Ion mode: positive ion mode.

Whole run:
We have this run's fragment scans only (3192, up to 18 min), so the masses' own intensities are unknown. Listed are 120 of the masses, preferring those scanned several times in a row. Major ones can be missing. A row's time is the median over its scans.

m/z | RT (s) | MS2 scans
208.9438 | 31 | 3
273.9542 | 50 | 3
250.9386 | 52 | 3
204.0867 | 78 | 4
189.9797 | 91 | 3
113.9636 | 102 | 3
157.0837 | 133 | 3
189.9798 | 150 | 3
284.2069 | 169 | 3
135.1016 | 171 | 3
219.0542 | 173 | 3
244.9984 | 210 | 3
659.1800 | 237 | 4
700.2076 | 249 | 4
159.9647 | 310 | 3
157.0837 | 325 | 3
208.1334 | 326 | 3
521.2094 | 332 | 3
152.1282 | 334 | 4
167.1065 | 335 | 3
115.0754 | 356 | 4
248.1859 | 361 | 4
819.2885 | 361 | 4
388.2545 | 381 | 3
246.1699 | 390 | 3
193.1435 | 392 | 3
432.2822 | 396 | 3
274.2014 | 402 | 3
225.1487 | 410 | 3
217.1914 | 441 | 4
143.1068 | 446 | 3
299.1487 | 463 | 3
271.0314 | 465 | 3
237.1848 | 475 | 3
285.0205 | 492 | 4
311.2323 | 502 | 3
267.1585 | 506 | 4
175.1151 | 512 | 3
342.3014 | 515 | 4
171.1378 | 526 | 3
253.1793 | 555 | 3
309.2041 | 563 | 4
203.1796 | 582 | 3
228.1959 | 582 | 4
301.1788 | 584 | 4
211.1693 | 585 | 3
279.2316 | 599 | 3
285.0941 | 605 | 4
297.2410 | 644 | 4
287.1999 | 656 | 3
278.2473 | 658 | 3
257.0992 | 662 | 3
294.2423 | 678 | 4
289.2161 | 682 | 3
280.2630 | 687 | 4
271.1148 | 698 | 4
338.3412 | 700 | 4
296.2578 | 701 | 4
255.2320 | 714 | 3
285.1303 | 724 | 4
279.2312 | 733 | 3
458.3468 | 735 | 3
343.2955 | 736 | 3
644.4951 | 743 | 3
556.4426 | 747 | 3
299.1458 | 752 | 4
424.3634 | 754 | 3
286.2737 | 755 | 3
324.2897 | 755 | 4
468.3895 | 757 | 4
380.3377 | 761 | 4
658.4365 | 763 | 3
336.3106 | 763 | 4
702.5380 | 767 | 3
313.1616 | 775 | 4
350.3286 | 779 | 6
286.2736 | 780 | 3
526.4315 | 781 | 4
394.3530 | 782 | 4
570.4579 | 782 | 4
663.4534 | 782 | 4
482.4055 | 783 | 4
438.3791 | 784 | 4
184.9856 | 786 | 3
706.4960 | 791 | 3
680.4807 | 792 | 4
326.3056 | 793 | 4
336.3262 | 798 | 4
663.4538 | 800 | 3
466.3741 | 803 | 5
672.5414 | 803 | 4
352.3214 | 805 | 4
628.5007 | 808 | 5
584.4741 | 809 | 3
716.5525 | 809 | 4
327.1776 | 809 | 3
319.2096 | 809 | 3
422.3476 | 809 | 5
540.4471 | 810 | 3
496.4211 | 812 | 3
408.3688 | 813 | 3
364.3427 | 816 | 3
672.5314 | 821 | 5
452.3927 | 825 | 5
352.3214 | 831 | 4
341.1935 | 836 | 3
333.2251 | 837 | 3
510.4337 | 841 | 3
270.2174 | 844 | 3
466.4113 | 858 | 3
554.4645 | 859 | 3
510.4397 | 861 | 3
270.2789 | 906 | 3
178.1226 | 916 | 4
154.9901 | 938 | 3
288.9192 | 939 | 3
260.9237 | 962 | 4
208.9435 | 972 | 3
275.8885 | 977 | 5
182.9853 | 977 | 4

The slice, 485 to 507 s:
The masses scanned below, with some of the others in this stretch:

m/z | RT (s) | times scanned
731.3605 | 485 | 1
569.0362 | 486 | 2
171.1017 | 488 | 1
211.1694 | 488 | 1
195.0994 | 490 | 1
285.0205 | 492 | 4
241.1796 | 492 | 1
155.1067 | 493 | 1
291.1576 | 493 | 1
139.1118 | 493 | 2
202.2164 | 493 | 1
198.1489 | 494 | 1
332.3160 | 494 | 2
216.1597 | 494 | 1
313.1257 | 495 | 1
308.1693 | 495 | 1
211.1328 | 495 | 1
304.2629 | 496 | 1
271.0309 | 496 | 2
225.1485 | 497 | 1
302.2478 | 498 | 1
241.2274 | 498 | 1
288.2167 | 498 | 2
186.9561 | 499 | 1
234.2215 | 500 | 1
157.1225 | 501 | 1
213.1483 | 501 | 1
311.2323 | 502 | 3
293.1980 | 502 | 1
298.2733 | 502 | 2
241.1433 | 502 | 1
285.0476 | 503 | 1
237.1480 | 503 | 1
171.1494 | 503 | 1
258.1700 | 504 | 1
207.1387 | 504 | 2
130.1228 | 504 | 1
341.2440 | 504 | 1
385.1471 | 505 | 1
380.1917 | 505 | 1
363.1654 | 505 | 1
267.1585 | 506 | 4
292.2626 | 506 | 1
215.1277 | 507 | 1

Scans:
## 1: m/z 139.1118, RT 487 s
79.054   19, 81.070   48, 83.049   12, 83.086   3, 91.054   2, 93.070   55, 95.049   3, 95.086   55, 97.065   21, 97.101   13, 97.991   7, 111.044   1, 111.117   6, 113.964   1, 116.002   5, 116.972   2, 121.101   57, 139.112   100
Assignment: Ion formula C9H15O+; adduct and structure open.
Annotated peaks:
  m/z 79.054 C6H7+ (loss of C3H8O)
  m/z 81.070 C6H9+ (loss of C3H6O)
  m/z 83.049 C5H7O+ (loss of C4H8)
  m/z 83.086 C6H11+ (loss of C3H4O)
  m/z 91.054 C7H7+
  m/z 93.070 C7H9+ (loss of C2H6O)
  m/z 95.049 C6H7O+ (loss of C3H8)
  m/z 95.086 C7H11+ (loss of C2H4O)
  m/z 97.065 C6H9O+ (loss of C3H6)
  m/z 97.101 C7H13+ (loss of C2H2O)
  m/z 111.117 C8H15+ (loss of CO)
  m/z 121.101 C9H13+ (loss of H2O)
  m/z 139.112 C9H15O+ precursor

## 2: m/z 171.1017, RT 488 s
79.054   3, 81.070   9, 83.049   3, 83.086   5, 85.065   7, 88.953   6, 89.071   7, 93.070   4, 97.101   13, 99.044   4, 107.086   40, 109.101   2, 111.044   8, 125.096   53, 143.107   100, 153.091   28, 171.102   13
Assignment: Ion formula C9H15O3+; adduct and structure open.
Annotated peaks:
  m/z 81.070 C6H9+ (loss of C3H6O3)
  m/z 83.086 C6H11+ (loss of C3H4O3)
  m/z 85.065 C5H9O+ (loss of C4H6O2)
  m/z 97.101 C7H13+ (loss of C2H2O3)
  m/z 99.044 C5H7O2+ (loss of C4H8O)
  m/z 107.086 C8H11+ (loss of CH2O2 + H2O)
  m/z 111.044 C6H7O2+ (loss of C3H8O)
  m/z 125.096 C8H13O+ (loss of CH2O2)
  m/z 143.107 C8H15O2+ (loss of CO)
  m/z 153.091 C9H13O2+ (loss of H2O)
  m/z 171.102 C9H15O3+ precursor

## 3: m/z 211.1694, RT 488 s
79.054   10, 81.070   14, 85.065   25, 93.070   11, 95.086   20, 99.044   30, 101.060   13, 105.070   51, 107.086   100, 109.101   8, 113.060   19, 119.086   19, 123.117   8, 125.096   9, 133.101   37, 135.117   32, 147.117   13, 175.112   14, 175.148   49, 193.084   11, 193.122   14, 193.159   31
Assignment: Likely formula C13H22O2 ([M+H]+, ion C13H23O2+).
Annotated peaks:
  m/z 79.054 C6H7+ (loss of C7H16O2)
  m/z 81.070 C6H9+ (loss of C7H14O2)
  m/z 85.065 C5H9O+ (loss of C8H14O)
  m/z 93.070 C7H9+ (loss of C6H14O2)
  m/z 95.086 C7H11+ (loss of C6H12O2)
  m/z 99.044 C5H7O2+ (loss of C8H16)
  m/z 101.060 C5H9O2+ (loss of C8H14)
  m/z 105.070 C8H9+
  m/z 107.086 C8H11+ (loss of C5H12O2)
  m/z 109.101 C8H13+ (loss of C5H10O2)
  m/z 113.060 C6H9O2+ (loss of C7H14)
  m/z 123.117 C9H15+ (loss of C4H8O2)
  m/z 125.096 C8H13O+ (loss of C5H10O)
  m/z 133.101 C10H13+
  m/z 135.117 C10H15+ (loss of C3H8O2)
  m/z 147.117 C11H15+
  m/z 175.148 C13H19+ (loss of 2 H2O)
  m/z 193.159 C13H21O+ (loss of H2O)
Possible structures for C13H22O2 [M+H]+ (probability):
  CC(=O)CCC=C(C)CCC(=O)C(C)C (in silico) 9%
  C=C1CCC(O)C(C)(C)C1CCC(C)=O 7%
  4-(4-hydroxy-2,6,6-trimethylcyclohexen-1-yl)butan-2-one, CC(=O)CCC1=C(C)CC(O)CC1(C)C 4%
  something else 80%

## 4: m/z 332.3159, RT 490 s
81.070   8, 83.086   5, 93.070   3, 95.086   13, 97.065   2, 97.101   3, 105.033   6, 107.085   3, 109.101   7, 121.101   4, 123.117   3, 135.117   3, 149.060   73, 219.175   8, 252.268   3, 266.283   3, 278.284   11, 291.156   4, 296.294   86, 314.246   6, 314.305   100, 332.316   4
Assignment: Likely formula C19H41NO3 ([M+H]+, ion C19H42NO3+).
Annotated peaks:
  m/z 81.070 C6H9+
  m/z 83.086 C6H11+
  m/z 95.086 C7H11+
  m/z 109.101 C8H13+
  m/z 278.284 C19H36N+ (loss of 3 H2O)
  m/z 296.294 C19H38NO+ (loss of 2 H2O)
  m/z 314.305 C19H40NO2+ (loss of H2O)
  m/z 332.316 C19H42NO3+ precursor

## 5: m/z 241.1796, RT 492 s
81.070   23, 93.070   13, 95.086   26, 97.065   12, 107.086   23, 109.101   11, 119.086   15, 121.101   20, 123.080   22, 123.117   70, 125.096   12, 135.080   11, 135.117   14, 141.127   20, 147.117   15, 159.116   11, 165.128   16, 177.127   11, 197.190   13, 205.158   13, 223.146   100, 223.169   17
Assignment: Likely formula C14H24O3 ([M+H]+, ion C14H25O3+).
Annotated peaks:
  m/z 81.070 C6H9+ (loss of C8H16O3)
  m/z 93.070 C7H9+ (loss of C7H16O3)
  m/z 95.086 C7H11+ (loss of C7H14O3)
  m/z 97.065 C6H9O+ (loss of C8H16O2)
  m/z 107.086 C8H11+ (loss of C6H14O3)
  m/z 109.101 C8H13+ (loss of C6H12O3)
  m/z 119.086 C9H11+
  m/z 121.101 C9H13+ (loss of C5H12O3)
  m/z 123.080 C8H11O+ (loss of C6H14O2)
  m/z 123.117 C9H15+ (loss of C5H10O3)
  m/z 125.096 C8H13O+ (loss of C6H12O2)
  m/z 135.117 C10H15+ (loss of C4H10O3)
  m/z 141.127 C9H17O+ (loss of C5H8O2)
  m/z 147.117 C11H15+
  m/z 159.116 C12H15+
  m/z 165.128 C11H17O+ (loss of C3H8O2)
  m/z 177.127 C12H17O+
  m/z 197.190 C13H25O+ (loss of CO2)
  m/z 205.158 C14H21O+ (loss of 2 H2O)
  m/z 223.169 C14H23O2+ (loss of H2O)

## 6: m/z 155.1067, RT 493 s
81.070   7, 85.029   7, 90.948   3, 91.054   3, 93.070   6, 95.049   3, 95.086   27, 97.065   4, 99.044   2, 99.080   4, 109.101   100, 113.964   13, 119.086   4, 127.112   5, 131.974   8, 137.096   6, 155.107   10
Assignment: Likely formula C9H14O2 ([M+H]+, ion C9H15O2+).
Annotated peaks:
  m/z 81.070 C6H9+ (loss of C3H6O2)
  m/z 85.029 C4H5O2+ (loss of C5H10)
  m/z 93.070 C7H9+ (loss of C2H6O2)
  m/z 95.086 C7H11+ (loss of C2H4O2)
  m/z 97.065 C6H9O+ (loss of C3H6O)
  m/z 99.080 C6H11O+ (loss of C3H4O)
  m/z 109.101 C8H13+ (loss of CH2O2)
  m/z 127.112 C8H15O+ (loss of CO)
  m/z 137.096 C9H13O+ (loss of H2O)
  m/z 155.107 C9H15O2+ precursor
Possible structures for C9H14O2 [M+H]+ (probability):
  4-Oxo-2-nonenal, CCCCCC(=O)C=CC=O 6%
  5-pentyl-3H-furan-2-one, CCCCCC1=CCC(=O)O1 6%
  2-propan-2-ylcyclohexane-1,4-dione, CC(C)C1CC(=O)CCC1=O 3%
  something else 85%

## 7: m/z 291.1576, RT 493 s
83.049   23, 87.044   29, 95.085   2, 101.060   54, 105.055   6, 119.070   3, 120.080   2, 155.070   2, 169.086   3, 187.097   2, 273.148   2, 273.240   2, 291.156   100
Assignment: Tentative formulas, best first: C17H23O4+, score 0.81. If right, neutral C17H22O4, [M+H]+. Under C17H23O4+: assigned ions: 187.097 C9H15O4+, 169.086 C9H13O3+, 155.070 C8H11O3+, 119.070 C5H11O3+, 105.055 C4H9O3+, 101.060 C5H9O2+, 87.044 C4H7O2+, 83.049 C5H7O+.

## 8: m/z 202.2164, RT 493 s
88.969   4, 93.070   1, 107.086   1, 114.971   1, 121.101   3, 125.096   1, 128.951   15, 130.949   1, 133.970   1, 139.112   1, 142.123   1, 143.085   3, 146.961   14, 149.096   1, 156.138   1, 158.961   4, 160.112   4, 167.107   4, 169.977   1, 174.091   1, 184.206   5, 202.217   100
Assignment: Best ion formula, uncertain: C12H28NO+.

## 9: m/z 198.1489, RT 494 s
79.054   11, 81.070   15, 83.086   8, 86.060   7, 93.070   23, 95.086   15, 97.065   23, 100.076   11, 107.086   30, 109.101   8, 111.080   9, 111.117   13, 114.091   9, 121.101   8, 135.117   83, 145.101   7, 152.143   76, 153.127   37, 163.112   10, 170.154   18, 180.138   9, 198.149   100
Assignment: Ion formula C11H20NO2+; adduct and structure open.
Annotated peaks:
  m/z 79.054 C6H7+ (loss of C5H13NO2)
  m/z 81.070 C6H9+ (loss of C5H11NO2)
  m/z 83.086 C6H11+ (loss of C5H9NO2)
  m/z 86.060 C4H8NO+ (loss of C7H12O)
  m/z 93.070 C7H9+ (loss of C4H11NO2)
  m/z 95.086 C7H11+ (loss of C4H9NO2)
  m/z 97.065 C6H9O+ (loss of C5H11NO)
  m/z 100.076 C5H10NO+ (loss of C6H10O)
  m/z 107.086 C8H11+ (loss of C3H9NO2)
  m/z 109.101 C8H13+ (loss of C3H7NO2)
  m/z 111.080 C7H11O+ (loss of C4H9NO)
  m/z 111.117 C8H15+ (loss of C3H5NO2)
  m/z 114.091 C6H12NO+ (loss of C5H8O)
  m/z 121.101 C9H13+ (loss of C2H7NO2)
  m/z 135.117 C10H15+ (loss of CH5NO2)
  m/z 145.101 C11H13+ (loss of 2 H2O + NH3)
  m/z 152.143 C10H18N+ (loss of CH2O2)
  m/z 153.127 C10H17O+ (loss of CH3NO)
  m/z 163.112 C11H15O+ (loss of H2O + NH3)
  m/z 170.154 C10H20NO+ (loss of CO)
  m/z 180.138 C11H18NO+ (loss of H2O)
  m/z 198.149 C11H20NO2+ precursor

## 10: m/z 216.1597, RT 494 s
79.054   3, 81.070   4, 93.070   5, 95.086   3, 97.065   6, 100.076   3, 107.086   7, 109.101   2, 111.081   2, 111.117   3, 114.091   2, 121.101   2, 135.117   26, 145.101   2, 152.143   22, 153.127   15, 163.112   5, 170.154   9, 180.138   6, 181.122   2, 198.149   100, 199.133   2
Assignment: Likely formula C11H21NO3 ([M+H]+, ion C11H22NO3+).
Annotated peaks:
  m/z 93.070 C7H9+
  m/z 97.065 C6H9O+ (loss of C5H13NO2)
  m/z 107.086 C8H11+
  m/z 135.117 C10H15+
  m/z 152.143 C10H18N+ (loss of CH2O2 + H2O)
  m/z 153.127 C10H17O+ (loss of CH5NO2)
  m/z 163.112 C11H15O+ (loss of 2 H2O + NH3)
  m/z 170.154 C10H20NO+ (loss of CH2O2)
  m/z 180.138 C11H18NO+ (loss of 2 H2O)
  m/z 198.149 C11H20NO2+ (loss of H2O)
Possible structures for C11H21NO3 [M+H]+ (probability):
  11-amino-11-oxoundecanoic acid, NC(=O)CCCCCCCCCC(=O)O (in silico) 19%
  11-amino-2-oxoundecanoic acid, NCCCCCCCCCC(=O)C(=O)O 3%
  something else 78%

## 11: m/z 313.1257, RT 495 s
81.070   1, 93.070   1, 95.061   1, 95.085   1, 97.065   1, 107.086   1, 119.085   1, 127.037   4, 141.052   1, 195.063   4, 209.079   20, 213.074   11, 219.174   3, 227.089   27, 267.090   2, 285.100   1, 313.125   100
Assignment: Likely formula C13H22O7 ([M+Na]+, ion C13H22NaO7+).
Annotated peaks:
  m/z 81.070 C6H9+
  m/z 93.070 C7H9+
  m/z 95.085 C7H11+
  m/z 97.065 C6H9O+
  m/z 107.086 C8H11+
  m/z 127.037 C4H8NaO3+ (loss of C9H14O4)
  m/z 195.063 C8H12NaO4+ (loss of C5H10O3)
  m/z 209.079 C9H14NaO4+ (loss of C4H8O3)
  m/z 213.074 C8H14NaO5+ (loss of C5H8O2)
  m/z 227.089 C9H16NaO5+ (loss of C4H6O2)
  m/z 313.125 C13H22NaO7+ precursor
Possible structures for C13H22O7 [M+Na]+ (probability):
  COC(=O)CC(C)OC(=O)CC(C)OC(=O)CC(C)O 13%
  something else 87%

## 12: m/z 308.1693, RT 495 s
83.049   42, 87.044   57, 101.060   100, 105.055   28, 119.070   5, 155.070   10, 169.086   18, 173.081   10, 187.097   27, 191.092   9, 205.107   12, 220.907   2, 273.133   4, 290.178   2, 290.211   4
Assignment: Comes out with scan 11, and the two masses fit one molecule, C13H22O7, as [M+Na]+ there and [M+NH4]+ here. That would make the ion C13H26NO7+.
Annotated peaks:
  m/z 83.049 C5H7O+
  m/z 87.044 C4H7O2+
  m/z 101.060 C5H9O2+
  m/z 105.055 C4H9O3+
  m/z 119.070 C5H11O3+ (loss of C8H15NO4)
  m/z 155.070 C8H11O3+
  m/z 169.086 C9H13O3+
  m/z 173.081 C8H13O4+ (loss of C5H13NO3)
  m/z 187.097 C9H15O4+ (loss of C4H11NO3)
  m/z 191.092 C8H15O5+ (loss of C5H11NO2)
  m/z 205.107 C9H17O5+ (loss of C4H9NO2)
Possible structures for C13H22O7 [M+NH4]+ (probability):
  COC(=O)CC(C)OC(=O)CC(C)OC(=O)CC(C)O 13%
  3-[3-(4-hydroxybutanoyloxy)pentanoyloxy]butanoic acid, CCC(CC(=O)OC(C)CC(=O)O)OC(=O)CCCO 4%
  something else 83%

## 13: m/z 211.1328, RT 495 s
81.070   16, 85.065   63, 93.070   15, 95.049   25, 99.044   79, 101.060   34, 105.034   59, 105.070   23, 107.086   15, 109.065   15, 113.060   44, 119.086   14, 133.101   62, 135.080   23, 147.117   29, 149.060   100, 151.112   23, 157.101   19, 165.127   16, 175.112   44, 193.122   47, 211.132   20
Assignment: Ion formula C12H19O3+; adduct and structure open.
Annotated peaks:
  m/z 81.070 C6H9+ (loss of C6H10O3)
  m/z 85.065 C5H9O+ (loss of C7H10O2)
  m/z 93.070 C7H9+ (loss of C5H10O3)
  m/z 95.049 C6H7O+ (loss of C6H12O2)
  m/z 99.044 C5H7O2+ (loss of C7H12O)
  m/z 101.060 C5H9O2+ (loss of C7H10O)
  m/z 105.034 C7H5O+
  m/z 105.070 C8H9+ (loss of C4H10O3)
  m/z 107.086 C8H11+ (loss of C4H8O3)
  m/z 109.065 C7H9O+ (loss of C5H10O2)
  m/z 113.060 C6H9O2+ (loss of C6H10O)
  m/z 119.086 C9H11+ (loss of C3H8O3)
  m/z 133.101 C10H13+ (loss of C2H6O3)
  m/z 135.080 C9H11O+ (loss of C3H8O2)
  m/z 147.117 C11H15+ (loss of CH2O2 + H2O)
  m/z 149.060 C9H9O2+
  m/z 151.112 C10H15O+ (loss of C2H4O2)
  m/z 157.101 C12H13+ (loss of 3 H2O)
  m/z 165.127 C11H17O+ (loss of CH2O2)
  m/z 175.112 C12H15O+ (loss of 2 H2O)
  m/z 193.122 C12H17O2+ (loss of H2O)
  m/z 211.132 C12H19O3+ precursor

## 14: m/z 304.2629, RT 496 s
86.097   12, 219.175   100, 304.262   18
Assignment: Likely formula C20H33NO ([M+H]+, ion C20H34NO+).
Annotated peaks:
  m/z 86.097 C5H12N+
  m/z 219.175 C15H23O+ (loss of C5H11N)
  m/z 304.262 C20H34NO+ precursor
Possible structures for C20H33NO [M+H]+ (probability):
  2,6-ditert-butyl-4-(piperidin-1-ylmethyl)phenol, CC(C)(C)c1cc(CN2CCCCC2)cc(C(C)(C)C)c1O 39%
  2,6-ditert-butyl-4-[(cyclopentylamino)methyl]phenol, CC(C)(C)c1cc(CNC2CCCC2)cc(C(C)(C)C)c1O 4%
  something else 57%

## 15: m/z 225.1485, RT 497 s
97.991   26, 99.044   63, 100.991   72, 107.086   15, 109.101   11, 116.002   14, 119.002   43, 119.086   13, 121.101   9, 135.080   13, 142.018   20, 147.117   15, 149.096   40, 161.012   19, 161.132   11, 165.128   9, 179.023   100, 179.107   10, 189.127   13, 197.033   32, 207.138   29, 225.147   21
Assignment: Likely formula C13H20O3 ([M+H]+, ion C13H21O3+). Some main peaks are unassigned, so the spectrum may be mixed.

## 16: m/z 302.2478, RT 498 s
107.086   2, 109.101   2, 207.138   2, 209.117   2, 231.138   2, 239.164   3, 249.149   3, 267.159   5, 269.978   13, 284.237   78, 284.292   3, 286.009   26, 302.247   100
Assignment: Ion formula C20H32NO+; adduct and structure open.
Annotated peaks:
  m/z 284.237 C20H30N+ (loss of H2O)
  m/z 302.247 C20H32NO+ precursor
Possible structures for C20H31NO [M+H]+ (probability):
  CC12CCC3C(CCC4CC(O)CCC43C)C1CCC2C#N 34%
  CC12CCC3C(CCC4(C)C(C#N)CCC34)C1CCC(O)C2 26%
  something else 40%

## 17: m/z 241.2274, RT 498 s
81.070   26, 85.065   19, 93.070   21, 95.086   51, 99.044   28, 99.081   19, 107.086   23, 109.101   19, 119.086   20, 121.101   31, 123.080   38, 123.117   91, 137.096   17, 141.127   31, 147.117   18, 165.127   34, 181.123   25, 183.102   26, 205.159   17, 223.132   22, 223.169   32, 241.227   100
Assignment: Best ion formula, uncertain: C14H29N2O+. The call may need more than this one scan.
Annotated peaks:
  m/z 81.070 C6H9+ (loss of C8H20N2O)
  m/z 85.065 C5H9O+ (loss of C9H20N2)
  m/z 93.070 C7H9+
  m/z 95.086 C7H11+ (loss of C7H18N2O)
  m/z 99.081 C6H11O+ (loss of C8H18N2)
  m/z 107.086 C8H11+
  m/z 109.101 C8H13+ (loss of C6H16N2O)
  m/z 119.086 C9H11+
  m/z 121.101 C9H13+
  m/z 123.080 C8H11O+
  m/z 123.117 C9H15+ (loss of C5H14N2O)
  m/z 141.127 C9H17O+ (loss of C5H12N2)
  m/z 241.227 C14H29N2O+ precursor
Possible structures for C14H28N2O [M+H]+ (probability):
  N,N-dibutylpiperidine-1-carboxamide, CCCCN(CCCC)C(=O)N1CCCCC1 16%
  something else 84%

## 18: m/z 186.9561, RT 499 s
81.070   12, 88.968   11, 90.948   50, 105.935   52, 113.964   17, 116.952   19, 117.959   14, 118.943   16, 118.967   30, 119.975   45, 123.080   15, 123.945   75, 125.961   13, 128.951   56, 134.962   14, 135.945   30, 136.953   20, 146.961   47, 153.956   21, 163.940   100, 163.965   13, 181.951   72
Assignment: Reads as inorganic or metal-containing ion.

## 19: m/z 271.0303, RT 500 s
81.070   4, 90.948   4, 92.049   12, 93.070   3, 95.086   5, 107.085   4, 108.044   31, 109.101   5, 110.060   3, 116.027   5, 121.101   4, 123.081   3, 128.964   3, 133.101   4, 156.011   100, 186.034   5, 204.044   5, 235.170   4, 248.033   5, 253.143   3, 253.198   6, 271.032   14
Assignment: [M+H]+ of C9H10N4O2S2, probably sulfamethizole, Cc1nnc(NS(=O)(=O)c2ccc(N)cc2)s1. Likely class: Benzene and substituted derivatives.
Annotated peaks:
  m/z 92.049 C6H6N+ (piece *c1ccc(N)cc1)
  m/z 95.086 C7H11+ (loss of C2N4O2S2)
  m/z 108.044 C6H6NO+ (loss of C3H5N3OS2)
  m/z 116.027 C3H6N3S+ (loss of C6H5NO2S)
  m/z 156.011 C6H6NO2S+ (piece *S(=O)(=O)c1ccc(N)cc1)
  m/z 186.034 C6H8N3O2S+ (loss of C3H3NS)
  m/z 271.032 C9H11N4O2S2+ precursor
Possible structures for C9H10N4O2S2 [M+H]+ (probability):
  sulfamethizole, Cc1nnc(NS(=O)(=O)c2ccc(N)cc2)s1 86%
  something else 14%

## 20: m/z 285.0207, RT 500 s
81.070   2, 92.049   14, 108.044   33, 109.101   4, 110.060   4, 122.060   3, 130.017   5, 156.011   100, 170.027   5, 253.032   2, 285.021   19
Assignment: Sulfachloropyridazine, C10H9ClN4O2S, [M+H]+, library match (level 2). SMILES Nc1ccc(S(=O)(=O)Nc2ccc(Cl)nn2)cc1. Compound class: Benzenoids > Benzene and substituted derivatives.
Annotated peaks:
  m/z 92.049 C6H6N+ (piece *c1ccc(N)cc1)
  m/z 108.044 C6H6NO+ (loss of C4H4ClN3OS)
  m/z 110.060 C6H8NO+ (loss of C4H2ClN3OS)
  m/z 130.017 C4H5ClN3+ (piece *Nc1ccc(Cl)nn1)
  m/z 156.011 C6H6NO2S+ (piece *S(=O)(=O)c1ccc(N)cc1)
  m/z 285.021 C10H10ClN4O2S+ precursor

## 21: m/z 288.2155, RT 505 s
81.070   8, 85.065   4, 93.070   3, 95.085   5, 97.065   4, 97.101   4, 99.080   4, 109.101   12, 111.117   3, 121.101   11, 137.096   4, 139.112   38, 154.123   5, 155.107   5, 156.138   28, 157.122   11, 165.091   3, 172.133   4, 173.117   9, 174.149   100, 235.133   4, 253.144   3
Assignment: Ion formula C15H30NO4+; adduct and structure open.
Annotated peaks:
  m/z 81.070 C6H9+
  m/z 95.085 C7H11+ (loss of C8H19NO4)
  m/z 97.065 C6H9O+ (loss of C9H21NO3)
  m/z 97.101 C7H13+ (loss of C8H17NO4)
  m/z 109.101 C8H13+ (loss of C7H17NO4)
  m/z 121.101 C9H13+
  m/z 137.096 C9H13O+
  m/z 139.112 C9H15O+ (loss of C6H15NO3)
  m/z 154.123 C9H16NO+ (loss of C6H14O3)
  m/z 155.107 C9H15O2+ (loss of C6H15NO2)
  m/z 156.138 C9H18NO+ (loss of C6H12O3)
  m/z 157.122 C9H17O2+ (loss of C6H13NO2)
  m/z 172.133 C9H18NO2+ (loss of C6H12O2)
  m/z 173.117 C9H17O3+ (loss of C6H13NO)
  m/z 174.149 C9H20NO2+ (loss of C6H10O2)

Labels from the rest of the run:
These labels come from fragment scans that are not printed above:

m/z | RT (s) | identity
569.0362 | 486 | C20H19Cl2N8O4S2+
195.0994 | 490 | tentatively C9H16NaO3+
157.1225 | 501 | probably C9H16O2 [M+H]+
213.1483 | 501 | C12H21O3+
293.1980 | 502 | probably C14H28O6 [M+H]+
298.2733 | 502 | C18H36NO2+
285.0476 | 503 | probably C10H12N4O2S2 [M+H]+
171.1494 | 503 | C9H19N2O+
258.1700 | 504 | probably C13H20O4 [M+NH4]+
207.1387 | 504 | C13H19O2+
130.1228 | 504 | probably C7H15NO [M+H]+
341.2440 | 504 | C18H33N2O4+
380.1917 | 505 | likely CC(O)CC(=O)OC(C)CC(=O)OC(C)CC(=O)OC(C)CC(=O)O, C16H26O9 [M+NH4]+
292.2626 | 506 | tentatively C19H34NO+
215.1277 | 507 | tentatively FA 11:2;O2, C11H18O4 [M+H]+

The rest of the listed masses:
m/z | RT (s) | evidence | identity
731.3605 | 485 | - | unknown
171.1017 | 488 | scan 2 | C9H15O3+
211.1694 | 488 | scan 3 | probably C13H22O2 [M+H]+
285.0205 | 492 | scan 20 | putatively Sulfachloropyridazine, C10H9ClN4O2S [M+H]+, often an added standard
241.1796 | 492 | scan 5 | probably C14H24O3 [M+H]+
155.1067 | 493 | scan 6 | probably C9H14O2 [M+H]+
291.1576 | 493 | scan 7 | unknown
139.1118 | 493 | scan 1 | C9H15O+
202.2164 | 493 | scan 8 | tentatively C12H28NO+
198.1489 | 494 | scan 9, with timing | probably [M+H-H2O]+ of the molecule that gives 216.1597 (C11H21NO3)
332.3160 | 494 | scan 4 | probably C19H41NO3 [M+H]+
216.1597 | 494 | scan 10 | probably C11H21NO3 [M+H]+
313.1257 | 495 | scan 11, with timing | probably [M+Na]+ of the molecule that gives 308.1693 (C13H22O7)
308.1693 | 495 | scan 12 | probably C13H22O7 [M+NH4]+
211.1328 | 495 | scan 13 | C12H19O3+
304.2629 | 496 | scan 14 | probably C20H33NO [M+H]+
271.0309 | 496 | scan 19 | likely sulfamethizole, C9H10N4O2S2 [M+H]+, often an added standard
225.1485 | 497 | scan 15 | probably C13H20O3 [M+H]+ (the spectrum may be mixed)
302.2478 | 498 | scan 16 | C20H32NO+
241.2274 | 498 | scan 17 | tentatively C14H29N2O+
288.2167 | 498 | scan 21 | C15H30NO4+
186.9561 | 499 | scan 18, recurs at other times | probably an inorganic or metal-containing ion (perhaps background, or a peak's tail)
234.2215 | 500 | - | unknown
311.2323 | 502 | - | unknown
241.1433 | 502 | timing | probably [M+H]+ of the molecule that gives 258.1700 (C13H20O4)
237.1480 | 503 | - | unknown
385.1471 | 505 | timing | probably [M+Na]+ of the molecule that gives 380.1917 (C16H26O9)
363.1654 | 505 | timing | probably [M+H]+ of the molecule that gives 380.1917 (C16H26O9)
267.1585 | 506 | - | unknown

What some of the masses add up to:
- At 494 s, 2 masses probably come from one molecule, C11H21NO3: 216.1597 [M+H]+ and 198.1489 [M+H-H2O]+.
- At 495 s, 2 masses probably come from one molecule, C13H22O7: 308.1693 [M+NH4]+ and 313.1257 [M+Na]+.
- At 504 s, 2 masses probably come from one molecule, C13H20O4: 258.1700 [M+NH4]+ and 241.1433 [M+H]+.
- At 505 s, 3 masses probably come from one molecule, likely CC(O)CC(=O)OC(C)CC(=O)OC(C)CC(=O)OC(C)CC(=O)O (C16H26O9): 380.1917 [M+NH4]+, 363.1654 [M+H]+ and 385.1471 [M+Na]+.